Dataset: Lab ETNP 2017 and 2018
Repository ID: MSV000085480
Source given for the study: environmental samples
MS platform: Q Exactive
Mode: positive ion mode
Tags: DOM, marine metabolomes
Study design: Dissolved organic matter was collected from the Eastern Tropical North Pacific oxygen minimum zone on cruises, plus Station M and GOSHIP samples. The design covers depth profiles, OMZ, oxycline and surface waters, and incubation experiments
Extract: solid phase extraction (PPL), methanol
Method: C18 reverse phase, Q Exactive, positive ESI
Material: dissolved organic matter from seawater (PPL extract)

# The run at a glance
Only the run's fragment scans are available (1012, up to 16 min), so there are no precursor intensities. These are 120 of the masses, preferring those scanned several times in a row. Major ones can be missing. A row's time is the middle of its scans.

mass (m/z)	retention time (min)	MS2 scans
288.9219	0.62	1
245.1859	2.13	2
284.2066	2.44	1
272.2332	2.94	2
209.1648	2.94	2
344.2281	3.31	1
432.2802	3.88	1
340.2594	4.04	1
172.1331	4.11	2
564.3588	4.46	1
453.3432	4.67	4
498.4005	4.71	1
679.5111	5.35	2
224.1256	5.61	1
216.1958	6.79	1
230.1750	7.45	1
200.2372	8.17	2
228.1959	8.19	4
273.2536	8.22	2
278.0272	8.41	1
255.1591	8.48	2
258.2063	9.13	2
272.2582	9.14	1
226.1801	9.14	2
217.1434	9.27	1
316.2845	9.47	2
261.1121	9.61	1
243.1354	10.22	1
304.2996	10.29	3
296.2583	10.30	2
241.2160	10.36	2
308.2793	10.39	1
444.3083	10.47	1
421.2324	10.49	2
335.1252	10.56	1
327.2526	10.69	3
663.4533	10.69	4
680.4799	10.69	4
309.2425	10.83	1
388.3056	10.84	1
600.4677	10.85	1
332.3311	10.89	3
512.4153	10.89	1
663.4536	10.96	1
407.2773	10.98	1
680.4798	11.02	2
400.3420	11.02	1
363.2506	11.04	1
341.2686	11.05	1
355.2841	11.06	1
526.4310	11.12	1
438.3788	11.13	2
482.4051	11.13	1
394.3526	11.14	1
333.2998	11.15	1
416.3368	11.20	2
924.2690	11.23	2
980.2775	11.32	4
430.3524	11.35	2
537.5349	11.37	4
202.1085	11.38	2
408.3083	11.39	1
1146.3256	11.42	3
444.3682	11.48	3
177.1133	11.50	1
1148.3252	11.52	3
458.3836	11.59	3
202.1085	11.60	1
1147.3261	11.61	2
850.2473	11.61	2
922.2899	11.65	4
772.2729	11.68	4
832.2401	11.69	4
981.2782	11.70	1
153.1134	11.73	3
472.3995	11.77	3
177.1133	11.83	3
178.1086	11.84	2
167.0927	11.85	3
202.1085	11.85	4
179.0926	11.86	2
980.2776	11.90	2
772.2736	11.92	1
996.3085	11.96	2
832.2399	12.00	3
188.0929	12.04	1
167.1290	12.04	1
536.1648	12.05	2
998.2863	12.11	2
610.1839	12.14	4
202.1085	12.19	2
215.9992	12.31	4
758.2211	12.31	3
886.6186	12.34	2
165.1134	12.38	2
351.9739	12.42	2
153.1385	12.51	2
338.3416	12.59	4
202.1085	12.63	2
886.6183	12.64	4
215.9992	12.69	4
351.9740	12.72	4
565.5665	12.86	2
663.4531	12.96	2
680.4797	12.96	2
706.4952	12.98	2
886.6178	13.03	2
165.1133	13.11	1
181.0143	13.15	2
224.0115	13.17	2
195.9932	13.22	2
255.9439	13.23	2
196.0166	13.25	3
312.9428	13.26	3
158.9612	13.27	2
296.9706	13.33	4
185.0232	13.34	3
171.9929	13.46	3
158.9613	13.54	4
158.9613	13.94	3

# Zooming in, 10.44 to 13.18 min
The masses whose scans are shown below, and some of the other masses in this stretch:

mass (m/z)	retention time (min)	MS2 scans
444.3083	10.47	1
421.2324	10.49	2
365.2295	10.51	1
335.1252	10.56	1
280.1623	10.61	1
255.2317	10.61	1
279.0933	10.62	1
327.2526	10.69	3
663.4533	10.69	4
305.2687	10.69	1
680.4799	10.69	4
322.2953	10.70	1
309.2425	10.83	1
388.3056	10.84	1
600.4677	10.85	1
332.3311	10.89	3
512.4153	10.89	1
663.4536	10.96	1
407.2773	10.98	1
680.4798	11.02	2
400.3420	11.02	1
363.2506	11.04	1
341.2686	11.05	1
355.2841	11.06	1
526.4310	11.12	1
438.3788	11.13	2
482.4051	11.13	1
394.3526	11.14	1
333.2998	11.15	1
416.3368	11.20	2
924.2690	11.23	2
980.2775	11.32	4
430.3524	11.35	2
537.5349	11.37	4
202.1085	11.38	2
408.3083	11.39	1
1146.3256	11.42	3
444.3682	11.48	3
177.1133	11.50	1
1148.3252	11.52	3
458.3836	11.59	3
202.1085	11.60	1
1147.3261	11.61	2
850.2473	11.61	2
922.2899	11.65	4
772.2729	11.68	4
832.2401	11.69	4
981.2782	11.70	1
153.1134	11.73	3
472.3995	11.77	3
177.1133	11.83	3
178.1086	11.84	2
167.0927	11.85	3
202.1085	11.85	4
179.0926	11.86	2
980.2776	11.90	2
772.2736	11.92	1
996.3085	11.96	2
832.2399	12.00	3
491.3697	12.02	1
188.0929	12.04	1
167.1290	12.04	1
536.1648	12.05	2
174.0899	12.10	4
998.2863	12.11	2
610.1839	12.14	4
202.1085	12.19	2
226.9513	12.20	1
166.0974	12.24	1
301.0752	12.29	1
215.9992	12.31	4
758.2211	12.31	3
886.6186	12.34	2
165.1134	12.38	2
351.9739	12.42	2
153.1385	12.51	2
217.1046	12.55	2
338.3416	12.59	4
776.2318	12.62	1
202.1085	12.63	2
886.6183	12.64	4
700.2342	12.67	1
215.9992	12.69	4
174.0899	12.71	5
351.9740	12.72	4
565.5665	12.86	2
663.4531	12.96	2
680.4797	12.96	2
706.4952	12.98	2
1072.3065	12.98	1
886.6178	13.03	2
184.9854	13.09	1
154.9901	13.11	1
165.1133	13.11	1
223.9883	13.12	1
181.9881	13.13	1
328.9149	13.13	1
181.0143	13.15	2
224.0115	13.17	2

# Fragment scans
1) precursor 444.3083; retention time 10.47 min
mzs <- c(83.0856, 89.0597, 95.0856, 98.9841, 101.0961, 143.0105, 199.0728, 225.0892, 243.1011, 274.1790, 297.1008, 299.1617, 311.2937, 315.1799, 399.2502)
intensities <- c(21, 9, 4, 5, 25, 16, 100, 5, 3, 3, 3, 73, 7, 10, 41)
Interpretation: C20H47NO7P+; most likely C20H43O7P as [M+NH4]+. No structure assigned.
Structure candidates for C20H43O7P [M+NH4]+, most likely first:
- CCCCCCOCCOP(=O)(OCCOCCCC)OCCOCCCC (in silico) (10%)
- none of these (90%)

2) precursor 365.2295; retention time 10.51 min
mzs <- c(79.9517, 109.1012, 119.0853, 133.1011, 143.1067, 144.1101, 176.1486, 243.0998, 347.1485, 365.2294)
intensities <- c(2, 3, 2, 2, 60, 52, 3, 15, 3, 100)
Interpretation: Composition C19H34NaO5+; not identified further. Another ion of the same compound would help confirm this.

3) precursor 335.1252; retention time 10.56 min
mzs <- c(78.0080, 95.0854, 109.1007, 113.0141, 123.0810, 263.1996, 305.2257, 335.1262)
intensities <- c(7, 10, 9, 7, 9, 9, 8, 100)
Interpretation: Tentatively Benzyl butyl phthalate, CCCCOC(=O)c1ccccc1C(=O)OCc1ccccc1 or a related isomer (C19H20O4, [M+Na]+). Another ion of the same compound would help confirm this.

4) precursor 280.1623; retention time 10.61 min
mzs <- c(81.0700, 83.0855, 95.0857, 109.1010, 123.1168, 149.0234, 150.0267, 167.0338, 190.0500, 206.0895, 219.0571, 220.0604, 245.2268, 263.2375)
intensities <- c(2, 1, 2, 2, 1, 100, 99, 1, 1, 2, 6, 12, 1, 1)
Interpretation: Composition C16H23O4+; not identified further. The selected precursor is its M+1 isotope peak.

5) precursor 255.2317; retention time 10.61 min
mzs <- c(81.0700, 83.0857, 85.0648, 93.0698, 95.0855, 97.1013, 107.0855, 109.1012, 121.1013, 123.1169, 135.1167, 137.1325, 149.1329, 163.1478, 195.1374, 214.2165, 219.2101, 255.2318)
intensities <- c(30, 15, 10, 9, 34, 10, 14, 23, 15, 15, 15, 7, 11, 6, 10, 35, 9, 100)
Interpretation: Assigned ions: 95.0855 C7H11+, 81.0700 C6H9+. Composition C16H31O2+; not identified further.

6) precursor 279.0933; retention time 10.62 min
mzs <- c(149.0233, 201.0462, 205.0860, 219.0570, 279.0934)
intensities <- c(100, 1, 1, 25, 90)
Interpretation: Composition C18H16OP+; not identified further. A better scan would help confirm this. Some main peaks are unassigned, so the spectrum may be mixed.

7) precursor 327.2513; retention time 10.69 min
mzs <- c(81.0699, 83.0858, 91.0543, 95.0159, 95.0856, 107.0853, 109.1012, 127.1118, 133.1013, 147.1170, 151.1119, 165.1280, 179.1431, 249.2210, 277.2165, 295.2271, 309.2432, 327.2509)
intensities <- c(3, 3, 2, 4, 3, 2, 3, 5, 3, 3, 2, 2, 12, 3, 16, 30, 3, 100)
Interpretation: Tentative composition C17H36NaO4+. Another ion of the same compound would help confirm this.

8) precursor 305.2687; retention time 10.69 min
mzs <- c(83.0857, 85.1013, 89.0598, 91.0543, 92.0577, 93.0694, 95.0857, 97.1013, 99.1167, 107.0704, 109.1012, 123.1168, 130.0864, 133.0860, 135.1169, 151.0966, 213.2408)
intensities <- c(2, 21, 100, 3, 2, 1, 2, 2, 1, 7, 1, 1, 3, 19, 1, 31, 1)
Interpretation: [M+H]+ of C17H36O4; probably 2-[2-(2-undecoxyethoxy)ethoxy]ethanol, CCCCCCCCCCCOCCOCCOCCO or a near isomer. Likely class: Organooxygen compounds.

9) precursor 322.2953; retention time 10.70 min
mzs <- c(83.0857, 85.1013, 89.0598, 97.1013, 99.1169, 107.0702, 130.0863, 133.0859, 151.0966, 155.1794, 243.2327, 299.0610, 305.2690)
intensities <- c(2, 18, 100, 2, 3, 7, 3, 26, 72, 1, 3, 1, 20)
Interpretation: Appears at about the same time as scan 8, and together they fit one molecule, C17H36O4, as [M+H]+ there and [M+NH4]+ here. Assigned product ions: 305.2690 C17H37O4+, 151.0966 C6H15O4+, 85.1013 C6H13+. Tentatively 2-[2-(2-undecoxyethoxy)ethoxy]ethanol, CCCCCCCCCCCOCCOCCOCCO or a related isomer (C17H36O4, [M+NH4]+). Likely class: Organooxygen compounds.

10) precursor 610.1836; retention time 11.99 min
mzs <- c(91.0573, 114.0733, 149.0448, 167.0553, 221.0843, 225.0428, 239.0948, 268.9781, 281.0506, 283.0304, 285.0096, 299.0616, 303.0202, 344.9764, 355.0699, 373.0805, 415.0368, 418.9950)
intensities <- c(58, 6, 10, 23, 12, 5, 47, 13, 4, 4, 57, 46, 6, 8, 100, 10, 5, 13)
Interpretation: Likely siloxane background ion.

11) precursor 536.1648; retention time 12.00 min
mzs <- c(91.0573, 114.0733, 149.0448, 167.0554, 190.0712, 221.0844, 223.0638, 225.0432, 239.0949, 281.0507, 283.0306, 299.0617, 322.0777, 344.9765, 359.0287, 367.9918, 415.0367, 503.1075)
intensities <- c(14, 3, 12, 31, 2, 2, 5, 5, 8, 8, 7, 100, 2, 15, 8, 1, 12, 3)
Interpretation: Likely siloxane background ion.

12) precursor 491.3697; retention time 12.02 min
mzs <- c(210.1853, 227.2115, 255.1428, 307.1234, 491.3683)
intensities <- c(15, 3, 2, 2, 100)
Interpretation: Composition C28H52NaO5+; not identified further. Another ion of the same compound would help confirm this.

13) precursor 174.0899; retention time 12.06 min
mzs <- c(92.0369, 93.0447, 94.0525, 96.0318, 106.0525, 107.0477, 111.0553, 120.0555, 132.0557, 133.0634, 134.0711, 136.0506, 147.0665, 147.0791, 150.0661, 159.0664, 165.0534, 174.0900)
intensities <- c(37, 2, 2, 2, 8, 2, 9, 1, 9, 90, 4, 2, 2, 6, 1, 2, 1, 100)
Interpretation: Low-mass fragments fit 132.0557 C7H6N3+.

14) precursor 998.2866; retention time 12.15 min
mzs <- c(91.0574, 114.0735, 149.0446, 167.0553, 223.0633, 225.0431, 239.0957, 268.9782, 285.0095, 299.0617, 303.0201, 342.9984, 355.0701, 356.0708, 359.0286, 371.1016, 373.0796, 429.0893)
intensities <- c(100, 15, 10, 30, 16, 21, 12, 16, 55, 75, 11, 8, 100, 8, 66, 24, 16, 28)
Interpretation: Likely siloxane background ion.

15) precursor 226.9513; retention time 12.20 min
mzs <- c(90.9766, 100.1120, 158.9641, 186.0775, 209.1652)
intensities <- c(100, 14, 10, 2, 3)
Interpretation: Likely salt cluster ion.

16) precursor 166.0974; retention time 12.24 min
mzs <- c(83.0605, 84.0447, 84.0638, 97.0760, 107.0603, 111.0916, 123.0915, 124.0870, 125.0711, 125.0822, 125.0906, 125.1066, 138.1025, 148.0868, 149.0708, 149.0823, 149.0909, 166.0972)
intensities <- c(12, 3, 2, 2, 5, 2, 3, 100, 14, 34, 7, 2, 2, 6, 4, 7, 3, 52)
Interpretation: Fragments: 148.0868 C8H10N3+, 125.0711 C6H9N2O+, 124.0870 C6H10N3+, 83.0605 C4H7N2+. C8H12N3O+; most likely C8H11N3O as [M+H]+. No structure assigned.
Structure candidates for C8H11N3O [M+H]+, most likely first:
- N-(2,5-dimethylpyrimidin-4-yl)acetamide, CC(=O)Nc1nc(C)ncc1C (in silico) (9%)
- CC(=O)Nc1cnc(C)nc1C (in silico) (4%)
- CC(=O)Nc1nc(C)cnc1C (in silico) (4%)
- none of these (83%)

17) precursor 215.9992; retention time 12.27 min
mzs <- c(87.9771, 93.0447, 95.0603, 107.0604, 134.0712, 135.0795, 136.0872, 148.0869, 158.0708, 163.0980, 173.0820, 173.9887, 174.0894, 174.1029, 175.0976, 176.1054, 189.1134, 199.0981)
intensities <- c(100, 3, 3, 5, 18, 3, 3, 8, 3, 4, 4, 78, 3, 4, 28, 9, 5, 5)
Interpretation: Precursor loses C2H2O to 173.9887.

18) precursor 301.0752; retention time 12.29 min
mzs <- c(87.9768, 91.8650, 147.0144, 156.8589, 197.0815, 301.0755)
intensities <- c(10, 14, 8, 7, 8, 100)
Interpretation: Tentative composition C14H13N4O2S+. A better scan would help confirm this.

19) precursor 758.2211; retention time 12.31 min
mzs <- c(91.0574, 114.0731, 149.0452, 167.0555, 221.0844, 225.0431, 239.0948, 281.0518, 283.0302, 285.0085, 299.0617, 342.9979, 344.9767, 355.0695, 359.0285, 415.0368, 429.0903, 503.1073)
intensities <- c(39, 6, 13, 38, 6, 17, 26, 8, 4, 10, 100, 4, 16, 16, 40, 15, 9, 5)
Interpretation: Likely siloxane background ion.

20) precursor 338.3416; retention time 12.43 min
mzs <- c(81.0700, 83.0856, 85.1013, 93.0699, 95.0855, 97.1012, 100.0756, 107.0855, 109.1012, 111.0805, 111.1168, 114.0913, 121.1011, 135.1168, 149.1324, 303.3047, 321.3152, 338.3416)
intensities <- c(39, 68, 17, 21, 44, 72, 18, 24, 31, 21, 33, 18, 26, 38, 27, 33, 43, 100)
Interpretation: C22H44NO+; most likely C22H43NO as [M+H]+. No structure assigned. Likely class: Fatty Acyls.

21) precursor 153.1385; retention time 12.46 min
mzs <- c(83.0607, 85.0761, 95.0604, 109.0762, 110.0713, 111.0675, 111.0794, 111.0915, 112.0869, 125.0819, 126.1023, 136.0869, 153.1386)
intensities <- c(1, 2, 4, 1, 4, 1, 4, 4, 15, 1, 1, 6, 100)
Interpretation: Tentative composition C9H17N2+. The call may need more than this one scan.

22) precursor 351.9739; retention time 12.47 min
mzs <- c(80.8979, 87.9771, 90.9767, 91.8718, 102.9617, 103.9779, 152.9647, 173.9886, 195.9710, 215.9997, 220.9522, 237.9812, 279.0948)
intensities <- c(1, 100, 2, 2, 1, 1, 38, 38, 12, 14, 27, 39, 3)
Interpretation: Likely inorganic or metal-containing ion.

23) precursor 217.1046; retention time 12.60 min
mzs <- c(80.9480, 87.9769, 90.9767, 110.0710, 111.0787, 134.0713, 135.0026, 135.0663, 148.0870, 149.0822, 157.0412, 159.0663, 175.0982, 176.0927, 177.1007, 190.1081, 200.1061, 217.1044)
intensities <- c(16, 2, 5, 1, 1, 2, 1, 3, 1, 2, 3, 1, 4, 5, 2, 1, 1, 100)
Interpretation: Low-mass fragments fit 149.0822 C7H9N4+, 148.0870 C8H10N3+, 135.0663 C6H7N4+, 134.0713 C7H8N3+, 110.0710 C5H8N3+.

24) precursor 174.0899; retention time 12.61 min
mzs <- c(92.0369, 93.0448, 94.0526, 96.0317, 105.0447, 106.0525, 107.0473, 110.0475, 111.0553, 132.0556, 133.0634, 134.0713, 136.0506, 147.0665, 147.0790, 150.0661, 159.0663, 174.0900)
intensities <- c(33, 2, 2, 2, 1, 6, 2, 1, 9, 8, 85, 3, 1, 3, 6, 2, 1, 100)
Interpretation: Low-mass fragments fit 132.0556 C7H6N3+.

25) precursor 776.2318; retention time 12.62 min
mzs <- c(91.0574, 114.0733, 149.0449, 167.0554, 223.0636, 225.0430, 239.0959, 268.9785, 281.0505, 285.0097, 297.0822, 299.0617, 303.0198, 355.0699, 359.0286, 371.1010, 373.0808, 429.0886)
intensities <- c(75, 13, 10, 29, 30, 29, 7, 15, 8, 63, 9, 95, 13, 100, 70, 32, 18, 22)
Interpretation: Likely siloxane background ion.

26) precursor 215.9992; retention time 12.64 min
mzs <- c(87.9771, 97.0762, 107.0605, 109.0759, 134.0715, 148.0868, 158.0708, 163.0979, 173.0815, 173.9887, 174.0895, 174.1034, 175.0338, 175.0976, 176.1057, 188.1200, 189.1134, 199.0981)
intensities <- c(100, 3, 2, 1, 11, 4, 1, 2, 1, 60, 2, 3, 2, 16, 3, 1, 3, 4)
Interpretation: Precursor loses C2H2O to 173.9887.

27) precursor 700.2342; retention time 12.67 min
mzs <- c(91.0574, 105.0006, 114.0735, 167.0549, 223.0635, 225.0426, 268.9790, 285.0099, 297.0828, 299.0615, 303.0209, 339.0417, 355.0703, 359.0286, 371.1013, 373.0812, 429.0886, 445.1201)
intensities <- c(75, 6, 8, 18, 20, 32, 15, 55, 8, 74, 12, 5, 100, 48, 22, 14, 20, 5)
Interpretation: Likely siloxane background ion.

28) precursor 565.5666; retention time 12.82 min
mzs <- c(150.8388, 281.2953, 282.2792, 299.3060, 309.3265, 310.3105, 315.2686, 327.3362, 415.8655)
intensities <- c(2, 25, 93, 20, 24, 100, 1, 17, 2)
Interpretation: Assigned product ions: 310.3105 C20H40NO+, 282.2792 C18H36NO+, 281.2953 C18H37N2+. [M+H]+ of C36H72N2O2; probably N-[2-(hexadecanoylamino)ethyl]octadecanamide, CCCCCCCCCCCCCCCCCC(=O)NCCNC(=O)CCCCCCCCCCCCCCC or a near isomer. Likely class: Fatty Acyls.

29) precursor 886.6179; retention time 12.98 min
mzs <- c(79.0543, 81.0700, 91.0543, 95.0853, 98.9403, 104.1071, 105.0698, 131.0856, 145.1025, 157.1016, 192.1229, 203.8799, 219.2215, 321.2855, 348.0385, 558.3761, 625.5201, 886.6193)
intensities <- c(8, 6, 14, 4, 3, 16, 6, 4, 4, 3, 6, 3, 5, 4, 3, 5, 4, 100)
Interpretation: Fragment formulas: 104.1071 C5H14NO+, 91.0543 C7H7+. Tentative composition C55H84NO8+.

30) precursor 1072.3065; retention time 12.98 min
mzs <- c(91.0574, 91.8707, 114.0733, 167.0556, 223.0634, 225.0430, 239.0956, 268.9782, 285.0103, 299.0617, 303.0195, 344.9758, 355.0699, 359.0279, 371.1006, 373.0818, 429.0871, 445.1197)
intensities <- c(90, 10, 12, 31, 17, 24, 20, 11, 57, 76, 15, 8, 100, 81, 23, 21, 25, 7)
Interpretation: Likely siloxane background ion.

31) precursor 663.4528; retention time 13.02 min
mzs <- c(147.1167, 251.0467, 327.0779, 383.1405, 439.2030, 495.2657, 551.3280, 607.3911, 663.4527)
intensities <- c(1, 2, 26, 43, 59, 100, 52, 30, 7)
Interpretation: Assigned ions: 495.2657 C30H40O4P+, 439.2030 C26H32O4P+. C42H63O4P, seen as [M+H]+. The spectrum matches Tris(2,4-di-tert-butylphenyl)phosphate, CC(C)(C)c1ccc(OP(=O)(Oc2ccc(C(C)(C)C)cc2C(C)(C)C)Oc2ccc(C(C)(C)C)cc2C(C)(C)C)c(C(C)(C)C)c1 (MSI level 2).

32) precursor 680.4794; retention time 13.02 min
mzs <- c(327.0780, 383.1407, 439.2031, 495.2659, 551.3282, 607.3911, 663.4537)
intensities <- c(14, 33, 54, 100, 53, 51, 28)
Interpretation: Appears at about the same time as scan 31, and the two masses fit one molecule, C42H63O4P, as [M+H]+ there and [M+NH4]+ here. Assigned ions: 607.3911 C38H56O4P+, 551.3282 C34H48O4P+, 495.2659 C30H40O4P+, 439.2031 C26H32O4P+. Likely Tris(2,4-di-tert-butylphenyl)phosphate, CC(C)(C)c1ccc(OP(=O)(Oc2ccc(C(C)(C)C)cc2C(C)(C)C)Oc2ccc(C(C)(C)C)cc2C(C)(C)C)c(C(C)(C)C)c1 (C42H63O4P, [M+NH4]+). Likely class: Organic phosphoric acids and derivatives.
Structure candidates for C42H63O4P [M+NH4]+, most likely first:
- Tris(2,4-di-tert-butylphenyl)phosphate, CC(C)(C)c1ccc(OP(=O)(Oc2ccc(C(C)(C)C)cc2C(C)(C)C)Oc2ccc(C(C)(C)C)cc2C(C)(C)C)c(C(C)(C)C)c1 (84%)
- none of these (16%)

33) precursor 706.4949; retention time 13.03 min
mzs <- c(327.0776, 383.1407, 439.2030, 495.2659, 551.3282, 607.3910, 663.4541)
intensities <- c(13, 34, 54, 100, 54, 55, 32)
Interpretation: Formula candidates: C44H69NO4P+, score 0.09.

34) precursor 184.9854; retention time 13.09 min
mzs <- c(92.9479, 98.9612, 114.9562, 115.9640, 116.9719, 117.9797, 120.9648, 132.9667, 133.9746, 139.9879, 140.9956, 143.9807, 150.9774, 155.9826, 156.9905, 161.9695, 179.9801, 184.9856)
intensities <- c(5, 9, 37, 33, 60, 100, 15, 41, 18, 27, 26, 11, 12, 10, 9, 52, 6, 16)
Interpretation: Likely inorganic or metal-containing ion.

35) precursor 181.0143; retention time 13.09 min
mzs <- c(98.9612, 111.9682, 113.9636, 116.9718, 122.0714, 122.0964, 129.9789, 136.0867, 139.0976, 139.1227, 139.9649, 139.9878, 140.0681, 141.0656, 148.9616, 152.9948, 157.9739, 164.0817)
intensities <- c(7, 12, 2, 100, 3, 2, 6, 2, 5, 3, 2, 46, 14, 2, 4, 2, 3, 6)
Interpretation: Likely inorganic or metal-containing ion.

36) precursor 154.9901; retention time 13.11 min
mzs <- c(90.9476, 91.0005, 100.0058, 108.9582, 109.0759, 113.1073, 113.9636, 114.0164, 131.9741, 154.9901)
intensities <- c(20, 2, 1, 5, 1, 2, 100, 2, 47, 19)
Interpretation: Likely inorganic or metal-containing ion.

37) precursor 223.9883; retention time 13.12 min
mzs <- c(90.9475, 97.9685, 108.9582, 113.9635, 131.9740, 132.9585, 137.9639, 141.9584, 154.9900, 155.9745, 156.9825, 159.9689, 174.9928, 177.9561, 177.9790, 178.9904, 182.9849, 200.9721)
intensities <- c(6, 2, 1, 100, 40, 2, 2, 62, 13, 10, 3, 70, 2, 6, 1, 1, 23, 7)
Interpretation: Likely inorganic or metal-containing ion.

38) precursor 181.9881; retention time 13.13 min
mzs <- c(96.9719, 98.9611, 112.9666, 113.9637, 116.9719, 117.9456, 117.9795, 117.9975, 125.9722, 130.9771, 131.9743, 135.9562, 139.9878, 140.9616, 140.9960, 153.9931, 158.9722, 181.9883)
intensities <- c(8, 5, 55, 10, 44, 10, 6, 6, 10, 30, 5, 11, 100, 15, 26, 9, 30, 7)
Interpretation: Likely inorganic or metal-containing ion.

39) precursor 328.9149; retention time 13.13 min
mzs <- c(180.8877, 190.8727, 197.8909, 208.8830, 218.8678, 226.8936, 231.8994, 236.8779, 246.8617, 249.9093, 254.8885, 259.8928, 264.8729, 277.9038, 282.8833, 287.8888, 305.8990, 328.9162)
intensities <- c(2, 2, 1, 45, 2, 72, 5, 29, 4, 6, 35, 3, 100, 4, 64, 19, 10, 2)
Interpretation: Likely inorganic or metal-containing ion.

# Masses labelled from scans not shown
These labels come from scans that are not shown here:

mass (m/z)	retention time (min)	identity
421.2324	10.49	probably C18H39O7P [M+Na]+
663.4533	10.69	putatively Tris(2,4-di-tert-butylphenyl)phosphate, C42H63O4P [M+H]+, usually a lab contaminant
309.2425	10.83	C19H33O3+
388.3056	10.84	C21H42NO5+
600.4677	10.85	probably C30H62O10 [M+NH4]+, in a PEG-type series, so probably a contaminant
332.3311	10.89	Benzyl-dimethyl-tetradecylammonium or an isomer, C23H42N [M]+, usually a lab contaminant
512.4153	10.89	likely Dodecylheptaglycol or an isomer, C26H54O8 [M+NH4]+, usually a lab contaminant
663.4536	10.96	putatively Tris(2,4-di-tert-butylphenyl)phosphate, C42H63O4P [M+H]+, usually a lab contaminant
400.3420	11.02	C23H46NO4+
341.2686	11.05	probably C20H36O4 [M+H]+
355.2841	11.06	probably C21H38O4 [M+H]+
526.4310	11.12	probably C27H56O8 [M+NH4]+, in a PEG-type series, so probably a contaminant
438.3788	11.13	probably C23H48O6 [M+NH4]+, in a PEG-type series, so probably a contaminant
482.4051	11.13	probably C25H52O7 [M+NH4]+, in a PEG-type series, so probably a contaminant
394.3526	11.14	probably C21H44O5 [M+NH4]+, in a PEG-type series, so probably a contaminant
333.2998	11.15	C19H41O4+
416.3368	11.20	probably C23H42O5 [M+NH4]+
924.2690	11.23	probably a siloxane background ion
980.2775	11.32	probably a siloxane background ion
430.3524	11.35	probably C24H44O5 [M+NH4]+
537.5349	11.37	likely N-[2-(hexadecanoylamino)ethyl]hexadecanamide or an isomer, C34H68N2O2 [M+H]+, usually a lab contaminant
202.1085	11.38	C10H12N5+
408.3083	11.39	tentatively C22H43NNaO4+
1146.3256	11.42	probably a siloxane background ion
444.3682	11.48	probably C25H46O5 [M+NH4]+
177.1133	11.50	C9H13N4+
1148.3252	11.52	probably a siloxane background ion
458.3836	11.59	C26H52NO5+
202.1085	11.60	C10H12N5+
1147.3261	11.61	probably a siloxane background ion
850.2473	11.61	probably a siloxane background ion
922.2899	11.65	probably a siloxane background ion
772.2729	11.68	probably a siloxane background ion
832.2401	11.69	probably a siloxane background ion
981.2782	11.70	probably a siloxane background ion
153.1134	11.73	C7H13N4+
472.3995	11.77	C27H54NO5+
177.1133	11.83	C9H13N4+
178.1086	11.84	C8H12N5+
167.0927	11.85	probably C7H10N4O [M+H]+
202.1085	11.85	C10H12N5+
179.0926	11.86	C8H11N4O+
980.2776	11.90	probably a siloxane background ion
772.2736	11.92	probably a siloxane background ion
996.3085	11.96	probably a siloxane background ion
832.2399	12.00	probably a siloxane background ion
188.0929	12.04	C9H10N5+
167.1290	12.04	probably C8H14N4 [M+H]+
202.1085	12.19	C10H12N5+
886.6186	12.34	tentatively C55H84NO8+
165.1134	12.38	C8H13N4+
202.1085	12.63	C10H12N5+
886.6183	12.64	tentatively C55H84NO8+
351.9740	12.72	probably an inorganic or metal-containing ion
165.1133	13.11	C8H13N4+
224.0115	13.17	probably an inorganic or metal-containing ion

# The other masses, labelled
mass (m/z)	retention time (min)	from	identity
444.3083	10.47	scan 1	probably C20H43O7P [M+NH4]+
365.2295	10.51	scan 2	probably C19H34NaO5+
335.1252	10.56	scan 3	tentatively Benzyl butyl phthalate or an isomer, C19H20O4 [M+Na]+, usually a lab contaminant
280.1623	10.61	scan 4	perhaps an isotope peak of C16H23O4+
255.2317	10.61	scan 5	C16H31O2+
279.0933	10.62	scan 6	probably C18H16OP+ (the spectrum may be mixed)
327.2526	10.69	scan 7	tentatively C17H36NaO4+
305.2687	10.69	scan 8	likely 2-[2-(2-undecoxyethoxy)ethoxy]ethanol or an isomer, C17H36O4 [M+H]+, usually a lab contaminant
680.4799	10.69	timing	probably [M+NH4]+ of the molecule that gives 663.4533 (putatively Tris(2,4-di-tert-butylphenyl)phosphate), usually a lab contaminant
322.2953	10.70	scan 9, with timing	probably [M+NH4]+ of the molecule that gives 305.2687 (likely 2-[2-(2-undecoxyethoxy)ethoxy]ethanol or an isomer), usually a lab contaminant
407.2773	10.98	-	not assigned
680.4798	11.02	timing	probably [M+NH4]+ of the molecule that gives 663.4536 (putatively Tris(2,4-di-tert-butylphenyl)phosphate), usually a lab contaminant
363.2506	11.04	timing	probably [M+Na]+ of the molecule that gives 341.2686 (C20H36O4)
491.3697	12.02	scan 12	probably C28H52NaO5+
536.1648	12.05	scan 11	probably a siloxane background ion
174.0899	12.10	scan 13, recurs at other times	not assigned (perhaps background, or a peak's tail)
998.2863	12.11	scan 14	probably a siloxane background ion
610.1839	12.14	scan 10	probably a siloxane background ion
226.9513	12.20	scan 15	probably a salt cluster ion
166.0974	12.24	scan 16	probably C8H11N3O [M+H]+
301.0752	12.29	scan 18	tentatively C14H13N4O2S+
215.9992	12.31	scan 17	not assigned
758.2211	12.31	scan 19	probably a siloxane background ion
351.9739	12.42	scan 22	probably an inorganic or metal-containing ion
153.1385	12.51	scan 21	tentatively C9H17N2+
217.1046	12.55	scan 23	not assigned
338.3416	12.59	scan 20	probably C22H43NO [M+H]+
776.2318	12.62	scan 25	probably a siloxane background ion
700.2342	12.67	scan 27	probably a siloxane background ion
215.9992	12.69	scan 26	not assigned
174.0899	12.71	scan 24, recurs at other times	not assigned (perhaps background, or a peak's tail)
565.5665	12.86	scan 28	likely N-[2-(hexadecanoylamino)ethyl]octadecanamide or an isomer, C36H72N2O2 [M+H]+, usually a lab contaminant
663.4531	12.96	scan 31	putatively Tris(2,4-di-tert-butylphenyl)phosphate, C42H63O4P [M+H]+, usually a lab contaminant
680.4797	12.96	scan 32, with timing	probably [M+NH4]+ of the molecule that gives 663.4531 (putatively Tris(2,4-di-tert-butylphenyl)phosphate), usually a lab contaminant
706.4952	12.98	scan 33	not assigned
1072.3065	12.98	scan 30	probably a siloxane background ion
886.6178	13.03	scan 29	tentatively C55H84NO8+
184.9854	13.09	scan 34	probably an inorganic or metal-containing ion
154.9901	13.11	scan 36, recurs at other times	probably an inorganic or metal-containing ion (perhaps background, or a peak's tail)
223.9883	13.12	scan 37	probably an inorganic or metal-containing ion
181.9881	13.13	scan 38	probably an inorganic or metal-containing ion
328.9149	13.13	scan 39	probably an inorganic or metal-containing ion
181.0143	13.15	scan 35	probably an inorganic or metal-containing ion

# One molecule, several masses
- At 10.69 min, 2 masses probably come from one molecule, putatively Tris(2,4-di-tert-butylphenyl)phosphate (C42H63O4P), usually a lab contaminant: 663.4533 [M+H]+ and 680.4799 [M+NH4]+.
- At 10.69 min, 2 masses probably come from one molecule, likely 2-[2-(2-undecoxyethoxy)ethoxy]ethanol or an isomer (C17H36O4), usually a lab contaminant: 305.2687 [M+H]+ and 322.2953 [M+NH4]+.
- At 10.96 min, 2 masses probably come from one molecule, putatively Tris(2,4-di-tert-butylphenyl)phosphate (C42H63O4P), usually a lab contaminant: 663.4536 [M+H]+ and 680.4798 [M+NH4]+.
- At 11.05 min, 2 masses probably come from one molecule, C20H36O4: 341.2686 [M+H]+ and 363.2506 [M+Na]+.
- At 12.96 min, 2 masses probably come from one molecule, putatively Tris(2,4-di-tert-butylphenyl)phosphate (C42H63O4P), usually a lab contaminant: 663.4531 [M+H]+ and 680.4797 [M+NH4]+.